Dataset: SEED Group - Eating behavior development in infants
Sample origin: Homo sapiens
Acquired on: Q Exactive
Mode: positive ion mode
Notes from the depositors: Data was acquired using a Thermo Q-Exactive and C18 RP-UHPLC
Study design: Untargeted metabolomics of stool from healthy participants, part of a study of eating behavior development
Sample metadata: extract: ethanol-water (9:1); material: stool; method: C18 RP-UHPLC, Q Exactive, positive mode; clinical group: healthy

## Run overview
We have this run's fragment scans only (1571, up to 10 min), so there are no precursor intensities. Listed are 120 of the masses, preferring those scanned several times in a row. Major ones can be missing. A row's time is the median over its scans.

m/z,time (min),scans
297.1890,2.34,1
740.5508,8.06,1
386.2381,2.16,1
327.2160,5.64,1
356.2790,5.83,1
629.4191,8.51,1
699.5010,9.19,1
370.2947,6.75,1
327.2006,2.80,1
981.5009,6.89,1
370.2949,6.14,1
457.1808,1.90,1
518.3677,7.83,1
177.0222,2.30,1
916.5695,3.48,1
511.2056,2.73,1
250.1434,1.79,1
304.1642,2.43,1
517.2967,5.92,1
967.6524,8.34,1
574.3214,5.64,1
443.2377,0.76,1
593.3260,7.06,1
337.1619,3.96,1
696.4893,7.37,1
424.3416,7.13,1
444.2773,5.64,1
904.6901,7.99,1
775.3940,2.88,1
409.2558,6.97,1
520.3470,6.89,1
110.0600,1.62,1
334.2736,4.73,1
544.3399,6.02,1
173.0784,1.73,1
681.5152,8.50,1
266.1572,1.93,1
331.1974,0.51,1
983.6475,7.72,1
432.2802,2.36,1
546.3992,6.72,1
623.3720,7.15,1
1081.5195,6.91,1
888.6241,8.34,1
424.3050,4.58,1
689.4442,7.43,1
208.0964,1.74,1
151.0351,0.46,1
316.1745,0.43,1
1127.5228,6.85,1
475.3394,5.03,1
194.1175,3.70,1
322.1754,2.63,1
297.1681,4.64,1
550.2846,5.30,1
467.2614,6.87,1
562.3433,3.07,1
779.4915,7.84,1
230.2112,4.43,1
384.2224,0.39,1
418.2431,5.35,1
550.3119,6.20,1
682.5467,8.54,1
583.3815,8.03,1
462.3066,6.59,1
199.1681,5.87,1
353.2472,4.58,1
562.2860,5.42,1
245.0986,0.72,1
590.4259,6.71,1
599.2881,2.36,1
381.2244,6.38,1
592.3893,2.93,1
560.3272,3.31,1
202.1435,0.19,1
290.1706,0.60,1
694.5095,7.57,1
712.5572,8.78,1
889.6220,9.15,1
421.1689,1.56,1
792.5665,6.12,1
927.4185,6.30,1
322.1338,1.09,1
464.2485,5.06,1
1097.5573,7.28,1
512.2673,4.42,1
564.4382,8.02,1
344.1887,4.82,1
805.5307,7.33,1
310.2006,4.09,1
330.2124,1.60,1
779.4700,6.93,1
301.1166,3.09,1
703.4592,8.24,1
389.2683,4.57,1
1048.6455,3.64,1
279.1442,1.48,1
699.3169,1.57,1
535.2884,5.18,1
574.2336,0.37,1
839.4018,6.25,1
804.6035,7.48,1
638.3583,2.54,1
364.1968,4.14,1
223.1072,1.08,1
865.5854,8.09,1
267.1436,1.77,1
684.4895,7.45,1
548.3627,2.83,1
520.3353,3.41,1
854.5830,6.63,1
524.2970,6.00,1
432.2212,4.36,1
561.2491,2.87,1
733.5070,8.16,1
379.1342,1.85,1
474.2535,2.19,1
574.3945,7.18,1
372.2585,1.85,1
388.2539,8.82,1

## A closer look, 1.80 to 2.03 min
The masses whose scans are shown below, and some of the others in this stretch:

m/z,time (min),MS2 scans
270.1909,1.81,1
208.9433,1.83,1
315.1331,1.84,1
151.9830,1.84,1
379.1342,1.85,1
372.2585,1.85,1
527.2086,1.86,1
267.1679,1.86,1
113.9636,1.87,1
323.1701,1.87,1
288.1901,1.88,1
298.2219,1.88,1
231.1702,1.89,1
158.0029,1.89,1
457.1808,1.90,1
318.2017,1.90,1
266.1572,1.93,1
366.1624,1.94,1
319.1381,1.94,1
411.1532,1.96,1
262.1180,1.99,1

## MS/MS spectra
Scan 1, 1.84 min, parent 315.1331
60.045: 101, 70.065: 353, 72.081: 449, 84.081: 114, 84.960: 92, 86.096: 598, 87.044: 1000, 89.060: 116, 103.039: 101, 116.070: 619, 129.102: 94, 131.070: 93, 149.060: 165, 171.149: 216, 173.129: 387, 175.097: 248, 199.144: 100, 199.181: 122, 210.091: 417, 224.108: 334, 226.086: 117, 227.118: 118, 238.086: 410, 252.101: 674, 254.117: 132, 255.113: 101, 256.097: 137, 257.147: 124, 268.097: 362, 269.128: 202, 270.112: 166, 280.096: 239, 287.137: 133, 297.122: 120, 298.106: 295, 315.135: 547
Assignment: Likely metal adduct ion.

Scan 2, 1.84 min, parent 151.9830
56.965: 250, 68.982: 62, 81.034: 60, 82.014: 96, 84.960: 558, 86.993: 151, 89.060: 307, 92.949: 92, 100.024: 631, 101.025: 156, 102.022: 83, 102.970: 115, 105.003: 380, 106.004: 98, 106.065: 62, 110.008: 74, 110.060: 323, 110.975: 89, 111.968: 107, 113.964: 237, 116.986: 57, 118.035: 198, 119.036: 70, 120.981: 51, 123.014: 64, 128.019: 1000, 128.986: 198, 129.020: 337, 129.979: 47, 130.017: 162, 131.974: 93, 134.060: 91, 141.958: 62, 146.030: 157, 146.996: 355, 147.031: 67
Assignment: No confident match or formula.

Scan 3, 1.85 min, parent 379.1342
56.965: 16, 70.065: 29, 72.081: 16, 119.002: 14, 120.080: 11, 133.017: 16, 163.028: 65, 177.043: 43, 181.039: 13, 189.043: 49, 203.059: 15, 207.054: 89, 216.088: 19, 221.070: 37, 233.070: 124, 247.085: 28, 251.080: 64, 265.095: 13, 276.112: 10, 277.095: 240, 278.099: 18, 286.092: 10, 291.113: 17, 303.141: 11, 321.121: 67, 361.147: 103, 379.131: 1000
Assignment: Low-mass fragments fit 72.081 C4H10N+, 70.065 C4H8N+.

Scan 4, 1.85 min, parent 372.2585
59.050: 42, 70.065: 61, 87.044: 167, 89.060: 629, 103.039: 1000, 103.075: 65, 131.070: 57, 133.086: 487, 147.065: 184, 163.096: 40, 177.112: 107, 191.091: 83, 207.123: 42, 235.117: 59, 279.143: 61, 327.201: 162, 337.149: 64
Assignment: Precursor loses C2H7N to 327.201. Likely formula C16H34O8 ([M+NH4]+, ion C16H38NO8+).
Structure candidates for C16H34O8 [M+NH4]+, most likely first:
CCOCCOCCOCCOCCOCCOCCOCCO 0.13
none of these 0.87

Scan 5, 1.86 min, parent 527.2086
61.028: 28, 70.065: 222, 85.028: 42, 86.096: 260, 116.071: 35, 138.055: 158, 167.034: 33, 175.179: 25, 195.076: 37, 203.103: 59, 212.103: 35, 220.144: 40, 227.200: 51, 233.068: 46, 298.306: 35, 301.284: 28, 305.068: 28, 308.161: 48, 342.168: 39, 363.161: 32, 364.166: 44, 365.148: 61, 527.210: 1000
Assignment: Precursor loses C12H20O10 to 203.103. Tentative composition C20H35N2O14+. A better scan would help confirm this.
Structure candidates for C20H34N2O14 [M+H]+, most likely first:
CC(=O)NC1C(OC2C(CO)OC(C=O)C2O)OC(CO)C(OC2OC(CO)C(O)C(O)C2N)C1O 0.18
CC(=O)NC1C(OC2C(CO)OC(OC3C(CO)OC(C=O)C3O)C(N)C2O)OC(CO)C(O)C1O 0.11
none of these 0.71

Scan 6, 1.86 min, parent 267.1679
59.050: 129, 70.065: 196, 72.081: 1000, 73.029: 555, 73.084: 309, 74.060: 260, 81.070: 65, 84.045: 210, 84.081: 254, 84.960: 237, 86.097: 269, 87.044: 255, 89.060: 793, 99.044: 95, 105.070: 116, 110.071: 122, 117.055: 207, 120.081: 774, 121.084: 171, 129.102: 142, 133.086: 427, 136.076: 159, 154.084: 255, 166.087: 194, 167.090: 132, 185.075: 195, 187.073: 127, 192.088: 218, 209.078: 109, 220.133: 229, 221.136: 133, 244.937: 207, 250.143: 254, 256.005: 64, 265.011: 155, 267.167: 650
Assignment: Likely formula C12H24N2O3 ([M+Na]+, ion C12H24N2NaO3+). Likely class: Carboxylic acids and derivatives. This ion alone may not settle the call.

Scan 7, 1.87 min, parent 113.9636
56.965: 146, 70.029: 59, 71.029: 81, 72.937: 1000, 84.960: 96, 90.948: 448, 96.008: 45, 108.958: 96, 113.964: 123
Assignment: Probably not a sample metabolite as such: iron adduct ion, FeC2H4NO+.

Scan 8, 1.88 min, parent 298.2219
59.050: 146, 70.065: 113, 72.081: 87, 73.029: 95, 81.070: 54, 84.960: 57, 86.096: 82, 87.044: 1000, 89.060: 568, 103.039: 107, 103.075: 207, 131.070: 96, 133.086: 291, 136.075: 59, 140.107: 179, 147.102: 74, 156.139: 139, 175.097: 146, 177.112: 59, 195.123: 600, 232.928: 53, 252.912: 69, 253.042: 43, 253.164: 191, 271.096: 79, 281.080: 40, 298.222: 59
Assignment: Precursor loses C2H7N to 253.164. Low-mass fragments fit 156.139 C9H18NO+, 89.060 C4H9O2+, 87.044 C4H7O2+, 70.065 C4H8N+, 59.050 C3H7O+.

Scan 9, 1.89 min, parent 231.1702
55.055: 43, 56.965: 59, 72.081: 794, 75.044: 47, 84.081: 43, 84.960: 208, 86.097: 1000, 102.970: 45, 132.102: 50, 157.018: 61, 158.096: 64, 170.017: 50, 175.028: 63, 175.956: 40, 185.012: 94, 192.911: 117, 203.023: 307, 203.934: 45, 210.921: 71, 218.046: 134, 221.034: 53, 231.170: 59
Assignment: Likely formula C11H22N2O3 ([M+H]+, ion C11H23N2O3+). A better scan would help confirm this.
Structure candidates for C11H22N2O3 [M+H]+, most likely first:
Valylleucine, CC(C)CC(NC(=O)C(N)C(C)C)C(=O)O 0.18
ValylIsoleucine, CCC(C)C(NC(=O)C(N)C(C)C)C(=O)O 0.07
2-(5-aminopentanoylamino)-4-methylpentanoic acid, CC(C)CC(NC(=O)CCCCN)C(=O)O 0.05
none of these 0.70

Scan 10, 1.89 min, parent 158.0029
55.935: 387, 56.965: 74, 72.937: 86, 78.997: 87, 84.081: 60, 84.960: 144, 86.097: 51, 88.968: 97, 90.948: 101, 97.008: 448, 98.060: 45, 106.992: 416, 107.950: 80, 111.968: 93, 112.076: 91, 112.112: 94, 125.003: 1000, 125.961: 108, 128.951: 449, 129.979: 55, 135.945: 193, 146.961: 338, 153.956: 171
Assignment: Unknown.

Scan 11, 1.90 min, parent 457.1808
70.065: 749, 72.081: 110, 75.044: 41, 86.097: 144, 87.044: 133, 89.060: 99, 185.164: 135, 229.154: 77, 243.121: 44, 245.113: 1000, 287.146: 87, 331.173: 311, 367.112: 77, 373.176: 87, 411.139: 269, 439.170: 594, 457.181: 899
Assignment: Precursor loses H2O to 439.170, C2H6O to 411.139. Formula candidates: C20H29N2O10+, score 0.88. Top candidate: [M+H]+ of C20H28N2O10. Under C20H29N2O10+: fragment formulas: 439.170 C20H27N2O9+, 245.113 C10H17N2O5+, 70.065 C4H8N+.

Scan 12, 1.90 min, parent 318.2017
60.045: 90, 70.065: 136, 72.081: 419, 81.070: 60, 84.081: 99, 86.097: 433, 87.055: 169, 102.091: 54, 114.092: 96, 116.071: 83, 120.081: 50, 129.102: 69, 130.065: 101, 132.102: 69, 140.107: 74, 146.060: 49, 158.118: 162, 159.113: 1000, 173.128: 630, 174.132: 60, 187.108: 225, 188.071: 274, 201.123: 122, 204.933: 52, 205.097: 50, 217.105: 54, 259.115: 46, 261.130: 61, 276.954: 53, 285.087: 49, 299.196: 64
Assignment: Likely formula C14H27N3O5 ([M+H]+, ion C14H28N3O5+).
Structure candidates for C14H27N3O5 [M+H]+, most likely first:
Ser-Val-Ile, CCC(C)C(NC(=O)C(NC(=O)C(N)CO)C(C)C)C(=O)O 0.20
Ser-Val-Leu, CC(C)CC(NC(=O)C(NC(=O)C(N)CO)C(C)C)C(=O)O 0.15
Ser-Leu-Val, CC(C)CC(NC(=O)C(N)CO)C(=O)NC(C(=O)O)C(C)C 0.07
none of these 0.58

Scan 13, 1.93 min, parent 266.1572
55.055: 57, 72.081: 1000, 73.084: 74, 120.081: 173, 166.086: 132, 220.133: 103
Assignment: Tentatively Valylphenylalanine, CC(C)C(N)C(=O)NC(Cc1ccccc1)C(=O)O or a related isomer (C14H20N2O3, [M+H]+). What was isolated is the M+1 isotope of that ion.

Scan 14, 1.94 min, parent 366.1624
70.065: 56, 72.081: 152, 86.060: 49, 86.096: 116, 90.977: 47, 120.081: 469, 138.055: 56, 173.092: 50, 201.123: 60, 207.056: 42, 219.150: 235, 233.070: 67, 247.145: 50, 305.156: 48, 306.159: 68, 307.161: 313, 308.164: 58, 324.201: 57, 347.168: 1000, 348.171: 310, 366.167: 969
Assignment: Tentative composition C15H25N3NaO6+. This ion alone may not settle the call.

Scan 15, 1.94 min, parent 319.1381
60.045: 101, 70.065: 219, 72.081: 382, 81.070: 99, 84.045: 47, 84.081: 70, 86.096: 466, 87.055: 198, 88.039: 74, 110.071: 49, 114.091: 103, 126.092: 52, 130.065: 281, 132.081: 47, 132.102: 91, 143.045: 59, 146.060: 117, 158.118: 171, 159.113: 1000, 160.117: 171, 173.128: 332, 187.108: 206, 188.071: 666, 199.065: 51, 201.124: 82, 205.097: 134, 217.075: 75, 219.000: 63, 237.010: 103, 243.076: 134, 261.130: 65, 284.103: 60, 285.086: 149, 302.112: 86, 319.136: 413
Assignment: Tentative composition C15H19N4O4+. This spectrum alone may not be enough to confirm it.

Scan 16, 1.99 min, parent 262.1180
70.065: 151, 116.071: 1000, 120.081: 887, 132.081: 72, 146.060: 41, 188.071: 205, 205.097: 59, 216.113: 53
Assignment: Fragments: 188.071 C11H10NO2+, 120.081 C8H10N+, 116.071 C5H10NO2+. [M+H]+ of C13H15N3O3; probably Glycyl-tryptophan, NCC(=O)NC(Cc1c[nH]c2ccccc12)C(=O)O or a near isomer.

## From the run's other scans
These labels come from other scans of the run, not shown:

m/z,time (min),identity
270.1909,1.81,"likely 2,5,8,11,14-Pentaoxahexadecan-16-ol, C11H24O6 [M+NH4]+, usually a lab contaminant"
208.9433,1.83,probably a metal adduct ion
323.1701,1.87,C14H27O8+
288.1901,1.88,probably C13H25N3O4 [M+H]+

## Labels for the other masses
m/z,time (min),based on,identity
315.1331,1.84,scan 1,probably a metal adduct ion
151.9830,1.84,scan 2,unknown
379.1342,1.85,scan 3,unknown
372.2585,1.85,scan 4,probably C16H34O8 [M+NH4]+
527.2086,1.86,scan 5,tentatively C20H35N2O14+
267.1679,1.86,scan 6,probably C12H24N2O3 [M+Na]+
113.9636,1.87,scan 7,probably an iron adduct ion
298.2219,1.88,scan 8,unknown
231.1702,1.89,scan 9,probably C11H22N2O3 [M+H]+
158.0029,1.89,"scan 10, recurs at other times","unknown (perhaps background, or a peak's tail)"
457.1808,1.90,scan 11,unknown
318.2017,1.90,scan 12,probably C14H27N3O5 [M+H]+
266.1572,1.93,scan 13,perhaps an isotope peak of C14H21N2O3+
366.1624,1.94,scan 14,tentatively C15H25N3NaO6+
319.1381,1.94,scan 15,tentatively C15H19N4O4+
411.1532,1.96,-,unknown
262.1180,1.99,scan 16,"likely Glycyl-tryptophan or an isomer, C13H15N3O3 [M+H]+"